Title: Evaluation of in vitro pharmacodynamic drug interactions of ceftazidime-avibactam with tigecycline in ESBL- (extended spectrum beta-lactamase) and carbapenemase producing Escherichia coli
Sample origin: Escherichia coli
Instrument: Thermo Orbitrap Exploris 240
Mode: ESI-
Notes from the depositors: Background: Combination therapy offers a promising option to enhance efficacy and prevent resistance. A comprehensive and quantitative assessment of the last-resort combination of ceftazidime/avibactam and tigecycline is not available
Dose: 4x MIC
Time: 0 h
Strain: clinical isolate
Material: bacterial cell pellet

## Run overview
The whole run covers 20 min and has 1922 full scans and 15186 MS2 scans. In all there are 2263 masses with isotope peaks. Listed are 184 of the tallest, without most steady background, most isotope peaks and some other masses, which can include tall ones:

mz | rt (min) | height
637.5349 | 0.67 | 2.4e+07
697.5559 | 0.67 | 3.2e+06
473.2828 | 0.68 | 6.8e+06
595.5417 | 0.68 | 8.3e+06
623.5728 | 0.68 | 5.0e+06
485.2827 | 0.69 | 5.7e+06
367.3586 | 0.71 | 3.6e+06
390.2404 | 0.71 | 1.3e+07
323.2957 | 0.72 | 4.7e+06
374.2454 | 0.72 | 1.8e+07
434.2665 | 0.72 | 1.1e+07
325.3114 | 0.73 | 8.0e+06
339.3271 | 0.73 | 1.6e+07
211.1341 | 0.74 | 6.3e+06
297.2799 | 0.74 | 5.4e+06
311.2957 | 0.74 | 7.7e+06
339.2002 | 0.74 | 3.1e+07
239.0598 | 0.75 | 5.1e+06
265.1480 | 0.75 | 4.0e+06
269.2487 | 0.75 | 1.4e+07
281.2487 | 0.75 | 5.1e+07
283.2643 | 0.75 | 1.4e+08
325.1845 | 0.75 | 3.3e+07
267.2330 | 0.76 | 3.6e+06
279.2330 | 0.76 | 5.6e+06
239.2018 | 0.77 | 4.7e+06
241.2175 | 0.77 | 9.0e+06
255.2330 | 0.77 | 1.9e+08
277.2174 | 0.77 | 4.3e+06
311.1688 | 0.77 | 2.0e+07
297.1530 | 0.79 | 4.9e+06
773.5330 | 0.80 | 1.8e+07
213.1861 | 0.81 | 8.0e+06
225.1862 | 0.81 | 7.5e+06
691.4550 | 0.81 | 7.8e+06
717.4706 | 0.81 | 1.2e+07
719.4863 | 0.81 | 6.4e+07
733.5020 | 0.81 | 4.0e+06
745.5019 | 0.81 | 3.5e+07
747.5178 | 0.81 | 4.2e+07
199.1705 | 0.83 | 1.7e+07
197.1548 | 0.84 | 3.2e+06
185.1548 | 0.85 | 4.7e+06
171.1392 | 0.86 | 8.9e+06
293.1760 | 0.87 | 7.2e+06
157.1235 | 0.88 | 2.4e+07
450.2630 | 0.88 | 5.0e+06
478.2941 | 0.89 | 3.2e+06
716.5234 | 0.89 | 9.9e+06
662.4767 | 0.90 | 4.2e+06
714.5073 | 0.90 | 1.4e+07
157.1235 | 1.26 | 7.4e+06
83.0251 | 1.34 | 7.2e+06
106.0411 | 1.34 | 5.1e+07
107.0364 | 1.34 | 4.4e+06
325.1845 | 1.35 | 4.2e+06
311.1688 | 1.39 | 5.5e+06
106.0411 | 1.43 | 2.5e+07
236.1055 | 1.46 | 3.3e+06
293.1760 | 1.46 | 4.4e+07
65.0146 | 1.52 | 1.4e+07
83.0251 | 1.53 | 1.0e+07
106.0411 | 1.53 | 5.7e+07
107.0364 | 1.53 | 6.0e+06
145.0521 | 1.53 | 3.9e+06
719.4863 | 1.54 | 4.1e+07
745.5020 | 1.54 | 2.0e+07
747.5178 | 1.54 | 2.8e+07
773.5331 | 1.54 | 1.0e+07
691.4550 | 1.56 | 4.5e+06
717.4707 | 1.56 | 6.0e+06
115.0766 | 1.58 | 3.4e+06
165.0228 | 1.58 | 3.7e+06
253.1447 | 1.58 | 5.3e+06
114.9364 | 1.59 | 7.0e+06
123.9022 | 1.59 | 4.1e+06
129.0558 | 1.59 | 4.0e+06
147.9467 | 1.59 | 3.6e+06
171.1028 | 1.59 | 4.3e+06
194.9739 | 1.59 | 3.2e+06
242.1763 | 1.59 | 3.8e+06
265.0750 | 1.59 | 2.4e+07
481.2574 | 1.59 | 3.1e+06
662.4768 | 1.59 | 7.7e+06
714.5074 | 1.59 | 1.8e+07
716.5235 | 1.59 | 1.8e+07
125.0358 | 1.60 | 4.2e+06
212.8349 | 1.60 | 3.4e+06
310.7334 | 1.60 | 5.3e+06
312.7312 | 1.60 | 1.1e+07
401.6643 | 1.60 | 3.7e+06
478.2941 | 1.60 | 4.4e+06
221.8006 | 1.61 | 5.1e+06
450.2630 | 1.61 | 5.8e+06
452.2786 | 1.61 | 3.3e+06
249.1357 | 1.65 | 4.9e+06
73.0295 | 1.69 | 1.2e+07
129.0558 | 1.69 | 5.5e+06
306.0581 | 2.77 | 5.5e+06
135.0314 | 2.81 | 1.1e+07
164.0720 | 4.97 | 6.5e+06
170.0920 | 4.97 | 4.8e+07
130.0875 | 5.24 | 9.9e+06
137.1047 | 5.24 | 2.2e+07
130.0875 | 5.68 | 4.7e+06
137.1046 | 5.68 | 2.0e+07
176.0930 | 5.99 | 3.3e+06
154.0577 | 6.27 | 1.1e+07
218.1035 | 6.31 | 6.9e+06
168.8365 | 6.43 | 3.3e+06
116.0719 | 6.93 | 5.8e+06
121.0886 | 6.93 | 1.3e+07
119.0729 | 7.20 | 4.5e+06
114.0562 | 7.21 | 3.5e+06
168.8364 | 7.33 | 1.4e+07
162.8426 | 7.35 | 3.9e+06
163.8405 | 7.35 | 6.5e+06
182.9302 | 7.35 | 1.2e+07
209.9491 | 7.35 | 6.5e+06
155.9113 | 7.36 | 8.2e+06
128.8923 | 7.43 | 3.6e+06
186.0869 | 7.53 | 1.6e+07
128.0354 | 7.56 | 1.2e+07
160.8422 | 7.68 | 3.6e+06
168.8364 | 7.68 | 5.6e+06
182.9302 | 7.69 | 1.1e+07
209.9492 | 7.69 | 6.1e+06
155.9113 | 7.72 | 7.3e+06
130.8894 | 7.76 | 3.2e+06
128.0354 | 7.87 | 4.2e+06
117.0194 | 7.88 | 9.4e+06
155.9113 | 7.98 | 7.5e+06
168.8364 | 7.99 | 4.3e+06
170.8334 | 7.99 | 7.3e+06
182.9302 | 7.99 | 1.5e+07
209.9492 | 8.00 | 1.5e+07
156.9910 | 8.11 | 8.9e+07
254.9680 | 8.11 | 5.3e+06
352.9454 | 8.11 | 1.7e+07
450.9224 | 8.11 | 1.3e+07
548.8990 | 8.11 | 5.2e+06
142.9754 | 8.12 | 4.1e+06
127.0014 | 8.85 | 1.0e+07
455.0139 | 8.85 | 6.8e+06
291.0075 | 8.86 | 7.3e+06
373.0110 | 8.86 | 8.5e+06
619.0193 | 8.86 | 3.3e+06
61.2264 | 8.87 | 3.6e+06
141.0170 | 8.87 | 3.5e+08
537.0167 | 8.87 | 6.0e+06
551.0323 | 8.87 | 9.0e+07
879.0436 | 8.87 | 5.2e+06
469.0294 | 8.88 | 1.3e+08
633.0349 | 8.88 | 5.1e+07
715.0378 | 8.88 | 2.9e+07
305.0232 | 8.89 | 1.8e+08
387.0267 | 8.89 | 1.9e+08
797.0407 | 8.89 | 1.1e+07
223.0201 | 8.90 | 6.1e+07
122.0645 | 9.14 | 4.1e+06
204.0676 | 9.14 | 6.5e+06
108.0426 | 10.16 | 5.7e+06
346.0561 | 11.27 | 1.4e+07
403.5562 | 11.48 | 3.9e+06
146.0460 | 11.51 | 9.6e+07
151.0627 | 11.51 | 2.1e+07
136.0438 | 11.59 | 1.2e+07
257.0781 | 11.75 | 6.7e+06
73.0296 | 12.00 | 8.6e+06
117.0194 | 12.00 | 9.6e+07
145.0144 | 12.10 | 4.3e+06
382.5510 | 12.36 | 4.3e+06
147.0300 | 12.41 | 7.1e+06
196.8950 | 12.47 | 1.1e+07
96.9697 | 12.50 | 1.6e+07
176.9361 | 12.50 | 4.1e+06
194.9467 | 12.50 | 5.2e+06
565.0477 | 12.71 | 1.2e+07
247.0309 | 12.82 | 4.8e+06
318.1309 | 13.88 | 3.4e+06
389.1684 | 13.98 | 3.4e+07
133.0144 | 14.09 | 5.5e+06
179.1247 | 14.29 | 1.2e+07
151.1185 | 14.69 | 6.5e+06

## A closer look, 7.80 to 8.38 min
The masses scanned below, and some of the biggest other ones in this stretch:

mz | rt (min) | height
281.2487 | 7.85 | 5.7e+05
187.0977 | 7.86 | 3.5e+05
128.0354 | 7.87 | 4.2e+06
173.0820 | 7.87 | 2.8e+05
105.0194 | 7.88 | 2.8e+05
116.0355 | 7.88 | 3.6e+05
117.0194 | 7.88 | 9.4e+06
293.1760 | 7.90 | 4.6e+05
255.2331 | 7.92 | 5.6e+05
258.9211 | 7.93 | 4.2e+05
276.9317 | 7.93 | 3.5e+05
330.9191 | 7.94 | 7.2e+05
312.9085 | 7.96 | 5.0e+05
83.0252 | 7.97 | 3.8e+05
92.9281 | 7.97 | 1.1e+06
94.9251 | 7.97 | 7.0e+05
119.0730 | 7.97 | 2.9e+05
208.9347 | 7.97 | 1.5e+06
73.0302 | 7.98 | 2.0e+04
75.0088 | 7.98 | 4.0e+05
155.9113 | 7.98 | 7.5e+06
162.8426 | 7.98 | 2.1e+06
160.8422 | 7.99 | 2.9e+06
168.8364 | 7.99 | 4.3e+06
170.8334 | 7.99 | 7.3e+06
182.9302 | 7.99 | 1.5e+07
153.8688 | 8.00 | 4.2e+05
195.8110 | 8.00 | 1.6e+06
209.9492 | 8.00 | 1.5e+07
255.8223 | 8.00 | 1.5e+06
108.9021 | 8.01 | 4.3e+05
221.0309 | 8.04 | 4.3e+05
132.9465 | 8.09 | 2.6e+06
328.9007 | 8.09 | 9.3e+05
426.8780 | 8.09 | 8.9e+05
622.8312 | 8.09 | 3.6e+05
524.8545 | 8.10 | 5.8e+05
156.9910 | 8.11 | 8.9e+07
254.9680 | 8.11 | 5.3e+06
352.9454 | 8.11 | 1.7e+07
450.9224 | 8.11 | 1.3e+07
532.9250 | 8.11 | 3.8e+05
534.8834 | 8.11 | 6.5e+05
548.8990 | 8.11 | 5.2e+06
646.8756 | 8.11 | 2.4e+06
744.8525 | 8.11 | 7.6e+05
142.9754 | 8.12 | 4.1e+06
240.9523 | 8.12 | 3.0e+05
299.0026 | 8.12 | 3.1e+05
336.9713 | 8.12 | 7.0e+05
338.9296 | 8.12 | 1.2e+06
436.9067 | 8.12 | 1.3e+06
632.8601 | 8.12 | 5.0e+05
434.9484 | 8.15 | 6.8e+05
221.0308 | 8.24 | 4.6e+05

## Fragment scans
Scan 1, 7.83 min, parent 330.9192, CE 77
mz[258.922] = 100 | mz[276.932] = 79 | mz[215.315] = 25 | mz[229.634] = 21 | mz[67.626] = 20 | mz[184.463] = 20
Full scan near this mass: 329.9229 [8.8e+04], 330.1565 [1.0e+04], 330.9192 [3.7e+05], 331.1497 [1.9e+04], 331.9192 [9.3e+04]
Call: Likely inorganic or metal-containing ion. Estimated probability 0.80.

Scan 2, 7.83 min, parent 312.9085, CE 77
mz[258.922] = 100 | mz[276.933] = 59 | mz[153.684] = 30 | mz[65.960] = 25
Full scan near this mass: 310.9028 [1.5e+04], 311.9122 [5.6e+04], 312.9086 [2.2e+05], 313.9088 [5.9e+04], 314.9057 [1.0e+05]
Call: Likely inorganic or metal-containing ion. Estimated probability 0.80.

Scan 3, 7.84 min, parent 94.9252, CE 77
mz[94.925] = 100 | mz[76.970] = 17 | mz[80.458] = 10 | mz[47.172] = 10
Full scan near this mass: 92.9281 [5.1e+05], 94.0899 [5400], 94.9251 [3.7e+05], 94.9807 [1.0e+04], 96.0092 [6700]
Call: Likely inorganic or metal-containing ion. A better scan would help confirm this. Estimated probability 0.78.

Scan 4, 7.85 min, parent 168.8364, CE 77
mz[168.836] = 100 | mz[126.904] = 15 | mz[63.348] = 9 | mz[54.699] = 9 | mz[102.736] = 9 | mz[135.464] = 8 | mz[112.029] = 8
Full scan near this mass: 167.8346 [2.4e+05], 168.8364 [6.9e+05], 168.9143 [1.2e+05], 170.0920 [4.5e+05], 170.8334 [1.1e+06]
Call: Likely inorganic or metal-containing ion. A better scan would help confirm this. Estimated probability 0.77.

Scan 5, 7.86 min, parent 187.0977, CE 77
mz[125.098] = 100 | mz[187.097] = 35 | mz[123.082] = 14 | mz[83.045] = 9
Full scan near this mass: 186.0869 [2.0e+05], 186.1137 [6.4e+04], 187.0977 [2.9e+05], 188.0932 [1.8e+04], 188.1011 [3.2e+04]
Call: Likely formula C9H16O4 ([M-H]-, ion C9H15O4-). Estimated probability 0.89.
Annotated peaks: m/z 187.097 precursor; m/z 125.098 C8H13O-; m/z 123.082 C8H11O-

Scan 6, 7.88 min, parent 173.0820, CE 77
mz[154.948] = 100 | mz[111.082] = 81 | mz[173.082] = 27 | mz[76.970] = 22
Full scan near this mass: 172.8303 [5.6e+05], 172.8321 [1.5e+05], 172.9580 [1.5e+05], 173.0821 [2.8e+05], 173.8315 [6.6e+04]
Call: Likely formula C8H14O4 ([M-H]-, ion C8H13O4-). The spectrum may be mixed.

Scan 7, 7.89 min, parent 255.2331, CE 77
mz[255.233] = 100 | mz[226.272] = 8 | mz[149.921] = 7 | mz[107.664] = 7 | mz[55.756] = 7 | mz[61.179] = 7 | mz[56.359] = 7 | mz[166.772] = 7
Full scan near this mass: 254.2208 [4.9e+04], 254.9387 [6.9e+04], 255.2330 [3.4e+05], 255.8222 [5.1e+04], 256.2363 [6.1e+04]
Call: Tentative composition C16H31O2-. A better scan would help confirm this.

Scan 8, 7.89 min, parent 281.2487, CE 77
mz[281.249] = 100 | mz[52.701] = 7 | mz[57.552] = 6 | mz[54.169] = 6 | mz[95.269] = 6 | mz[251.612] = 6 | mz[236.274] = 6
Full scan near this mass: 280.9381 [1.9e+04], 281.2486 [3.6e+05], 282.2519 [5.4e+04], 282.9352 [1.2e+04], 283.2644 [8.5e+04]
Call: Ion formula C18H33O2-; adduct and structure open. A better scan would help confirm this.

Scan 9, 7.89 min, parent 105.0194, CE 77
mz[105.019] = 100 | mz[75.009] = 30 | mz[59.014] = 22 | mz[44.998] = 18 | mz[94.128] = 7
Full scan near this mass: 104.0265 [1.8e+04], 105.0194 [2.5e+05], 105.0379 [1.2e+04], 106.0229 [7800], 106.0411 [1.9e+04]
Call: Ion formula C3H5O4-; adduct and structure open. Estimated probability 1.00.
Annotated peaks: m/z 105.019 precursor; m/z 75.009 C2H3O3-; m/z 59.014 C2H3O2-; m/z 44.998 CHO2-

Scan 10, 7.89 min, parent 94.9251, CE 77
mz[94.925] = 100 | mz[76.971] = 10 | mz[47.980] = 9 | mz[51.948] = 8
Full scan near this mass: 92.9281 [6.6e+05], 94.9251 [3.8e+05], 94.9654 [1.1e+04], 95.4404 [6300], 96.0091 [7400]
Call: Likely inorganic or metal-containing ion. A better scan would help confirm this. Estimated probability 0.78.

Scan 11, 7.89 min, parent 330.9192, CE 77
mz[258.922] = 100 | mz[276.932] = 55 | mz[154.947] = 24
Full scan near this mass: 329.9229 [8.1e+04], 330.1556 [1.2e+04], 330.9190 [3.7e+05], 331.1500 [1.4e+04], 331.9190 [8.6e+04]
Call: Likely inorganic or metal-containing ion. Estimated probability 0.80.

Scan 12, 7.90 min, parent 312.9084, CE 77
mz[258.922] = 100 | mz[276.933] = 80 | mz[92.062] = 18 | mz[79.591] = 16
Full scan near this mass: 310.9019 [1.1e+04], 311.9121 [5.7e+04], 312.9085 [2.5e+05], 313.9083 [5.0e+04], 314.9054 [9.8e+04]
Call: Likely inorganic or metal-containing ion. A better scan would help confirm this. Estimated probability 0.78.

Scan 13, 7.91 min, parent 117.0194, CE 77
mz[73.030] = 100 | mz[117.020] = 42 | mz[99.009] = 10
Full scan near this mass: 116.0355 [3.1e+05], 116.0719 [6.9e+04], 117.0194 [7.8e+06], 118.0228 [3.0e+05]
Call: [M-H]- of C4H6O4; a weak lead is Succinic acid, O=C(O)CCC(=O)O or something close to it. Estimated probability 0.62.
Structure candidates for C4H6O4 [M-H]-, most likely first: Succinic acid, O=C(O)CCC(=O)O 0.47; not listed 0.53
Annotated peaks: m/z 117.020 precursor; m/z 99.009 C4H3O3-; m/z 73.030 C3H5O2-

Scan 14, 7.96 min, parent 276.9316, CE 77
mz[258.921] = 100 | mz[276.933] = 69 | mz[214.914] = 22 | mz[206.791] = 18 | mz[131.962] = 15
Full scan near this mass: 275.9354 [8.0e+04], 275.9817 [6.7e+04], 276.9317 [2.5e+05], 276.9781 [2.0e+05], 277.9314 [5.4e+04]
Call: Likely inorganic or metal-containing ion. Estimated probability 0.65.

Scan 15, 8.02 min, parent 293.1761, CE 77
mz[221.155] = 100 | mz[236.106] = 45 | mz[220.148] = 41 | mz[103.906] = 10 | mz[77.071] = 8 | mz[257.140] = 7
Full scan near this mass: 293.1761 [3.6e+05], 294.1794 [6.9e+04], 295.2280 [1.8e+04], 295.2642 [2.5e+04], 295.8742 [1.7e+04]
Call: Precursor ion composition C17H25O4-; no structure assigned.
Annotated peaks: m/z 236.106 C13H16O4-•; m/z 221.155 C14H21O2-; m/z 220.148 C14H20O2-•

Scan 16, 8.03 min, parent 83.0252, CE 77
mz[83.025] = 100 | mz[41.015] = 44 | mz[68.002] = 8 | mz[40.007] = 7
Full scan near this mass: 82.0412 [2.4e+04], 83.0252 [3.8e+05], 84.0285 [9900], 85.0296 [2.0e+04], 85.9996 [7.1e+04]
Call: Likely formula C3H4N2O ([M-H]-, ion C3H3N2O-). Estimated probability 0.99.
Structure candidates for C3H4N2O [M-H]-, most likely first: N-cyanoacetamide, CC(=O)NC#N 0.43; not listed 0.57
Annotated peaks: m/z 83.025 precursor; m/z 68.002 C2N2O-•

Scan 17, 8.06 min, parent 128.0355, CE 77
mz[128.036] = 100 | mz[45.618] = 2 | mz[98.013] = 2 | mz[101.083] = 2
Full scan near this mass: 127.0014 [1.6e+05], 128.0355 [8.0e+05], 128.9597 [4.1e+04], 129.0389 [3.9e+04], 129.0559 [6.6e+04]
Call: Tentative composition C5H6NO3-. A better scan would help confirm this.

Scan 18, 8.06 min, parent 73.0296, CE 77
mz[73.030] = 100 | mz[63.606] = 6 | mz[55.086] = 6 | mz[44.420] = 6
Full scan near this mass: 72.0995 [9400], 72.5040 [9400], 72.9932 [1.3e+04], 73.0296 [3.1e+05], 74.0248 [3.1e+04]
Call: Ion formula C3H5O2-; adduct and structure open. A better scan would help confirm this.

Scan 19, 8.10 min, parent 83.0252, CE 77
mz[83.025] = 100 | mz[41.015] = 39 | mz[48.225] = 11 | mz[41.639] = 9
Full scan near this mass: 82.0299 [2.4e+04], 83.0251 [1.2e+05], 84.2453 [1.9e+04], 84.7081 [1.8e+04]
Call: Likely formula C3H4N2O ([M-H]-, ion C3H3N2O-). A better scan would help confirm this. Estimated probability 0.93.
Structure candidates for C3H4N2O [M-H]-, most likely first: N-cyanoacetamide, CC(=O)NC#N 0.31; not listed 0.69

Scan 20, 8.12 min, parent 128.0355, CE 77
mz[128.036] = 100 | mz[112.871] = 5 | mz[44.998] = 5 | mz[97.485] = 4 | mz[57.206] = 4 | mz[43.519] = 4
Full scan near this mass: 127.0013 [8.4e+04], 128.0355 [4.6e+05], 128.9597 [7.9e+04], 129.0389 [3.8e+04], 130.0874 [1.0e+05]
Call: Ion formula C5H6NO3-; adduct and structure open. A better scan would help confirm this.

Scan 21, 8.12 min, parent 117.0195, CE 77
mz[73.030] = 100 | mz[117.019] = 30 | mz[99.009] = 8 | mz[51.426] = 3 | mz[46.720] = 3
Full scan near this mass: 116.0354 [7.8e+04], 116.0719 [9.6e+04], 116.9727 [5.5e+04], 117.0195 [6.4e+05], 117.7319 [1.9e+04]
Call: Tentatively Succinic acid, O=C(O)CCC(=O)O (C4H6O4, [M-H]-). Estimated probability 0.50.
Structure candidates for C4H6O4 [M-H]-, most likely first: Succinic acid, O=C(O)CCC(=O)O 0.50; not listed 0.50
Annotated peaks: m/z 117.019 precursor; m/z 99.009 C4H3O3-; m/z 73.030 C3H5O2-

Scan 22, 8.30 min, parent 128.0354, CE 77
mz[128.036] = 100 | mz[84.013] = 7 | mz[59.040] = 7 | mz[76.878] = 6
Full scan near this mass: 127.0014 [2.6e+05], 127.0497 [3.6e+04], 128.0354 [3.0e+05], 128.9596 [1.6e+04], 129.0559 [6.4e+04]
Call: Ion formula C5H6NO3-; adduct and structure open.

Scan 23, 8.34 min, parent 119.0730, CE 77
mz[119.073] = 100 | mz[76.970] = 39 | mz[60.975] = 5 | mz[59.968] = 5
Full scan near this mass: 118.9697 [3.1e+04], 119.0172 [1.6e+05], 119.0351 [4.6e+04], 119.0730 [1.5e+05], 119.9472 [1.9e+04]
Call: Likely inorganic or metal-containing ion. Estimated probability 0.80. The spectrum may be mixed.

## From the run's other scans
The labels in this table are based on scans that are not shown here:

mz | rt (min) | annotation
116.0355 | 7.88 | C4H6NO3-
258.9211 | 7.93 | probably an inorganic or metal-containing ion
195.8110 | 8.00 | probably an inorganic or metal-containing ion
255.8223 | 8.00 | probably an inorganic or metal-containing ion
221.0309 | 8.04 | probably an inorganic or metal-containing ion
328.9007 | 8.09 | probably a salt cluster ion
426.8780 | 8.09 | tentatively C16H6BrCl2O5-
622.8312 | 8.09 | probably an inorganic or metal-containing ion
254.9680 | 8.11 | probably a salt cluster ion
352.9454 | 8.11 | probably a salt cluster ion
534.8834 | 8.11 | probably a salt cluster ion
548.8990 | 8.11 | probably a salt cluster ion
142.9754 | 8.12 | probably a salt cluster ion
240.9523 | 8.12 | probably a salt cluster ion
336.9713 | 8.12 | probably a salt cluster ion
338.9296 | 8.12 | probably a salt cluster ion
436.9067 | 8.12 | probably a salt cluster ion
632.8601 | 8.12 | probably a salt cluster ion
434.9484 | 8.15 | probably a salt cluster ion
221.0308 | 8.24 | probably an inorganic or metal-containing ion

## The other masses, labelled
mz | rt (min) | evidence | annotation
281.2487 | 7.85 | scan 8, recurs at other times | probably C18H33O2- (perhaps background, or a peak's tail)
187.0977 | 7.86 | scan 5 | probably C9H16O4 [M-H]-
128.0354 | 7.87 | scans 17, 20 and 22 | tentatively C5H6NO3-
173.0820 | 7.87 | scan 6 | probably C8H14O4 [M-H]- (the spectrum may be mixed)
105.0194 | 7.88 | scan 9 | C3H5O4-
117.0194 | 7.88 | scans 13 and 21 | tentatively Succinic acid or an isomer, C4H6O4 [M-H]-
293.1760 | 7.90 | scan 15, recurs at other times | C17H25O4- (perhaps background, or a peak's tail)
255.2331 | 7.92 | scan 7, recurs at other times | tentatively C16H31O2- (perhaps background, or a peak's tail)
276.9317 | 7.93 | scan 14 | probably an inorganic or metal-containing ion
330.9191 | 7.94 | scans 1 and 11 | probably an inorganic or metal-containing ion
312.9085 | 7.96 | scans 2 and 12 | probably an inorganic or metal-containing ion
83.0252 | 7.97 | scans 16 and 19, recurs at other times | probably C3H4N2O [M-H]- (perhaps background, or a peak's tail)
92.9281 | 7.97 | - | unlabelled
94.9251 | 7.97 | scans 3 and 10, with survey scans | probably an isotope peak of 92.9281
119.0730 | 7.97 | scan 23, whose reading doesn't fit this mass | unlabelled
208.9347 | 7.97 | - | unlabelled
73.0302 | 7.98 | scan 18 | probably C3H5O2-
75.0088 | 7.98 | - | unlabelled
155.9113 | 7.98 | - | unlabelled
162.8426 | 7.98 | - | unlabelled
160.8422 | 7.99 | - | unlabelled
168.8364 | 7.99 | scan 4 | probably an inorganic or metal-containing ion
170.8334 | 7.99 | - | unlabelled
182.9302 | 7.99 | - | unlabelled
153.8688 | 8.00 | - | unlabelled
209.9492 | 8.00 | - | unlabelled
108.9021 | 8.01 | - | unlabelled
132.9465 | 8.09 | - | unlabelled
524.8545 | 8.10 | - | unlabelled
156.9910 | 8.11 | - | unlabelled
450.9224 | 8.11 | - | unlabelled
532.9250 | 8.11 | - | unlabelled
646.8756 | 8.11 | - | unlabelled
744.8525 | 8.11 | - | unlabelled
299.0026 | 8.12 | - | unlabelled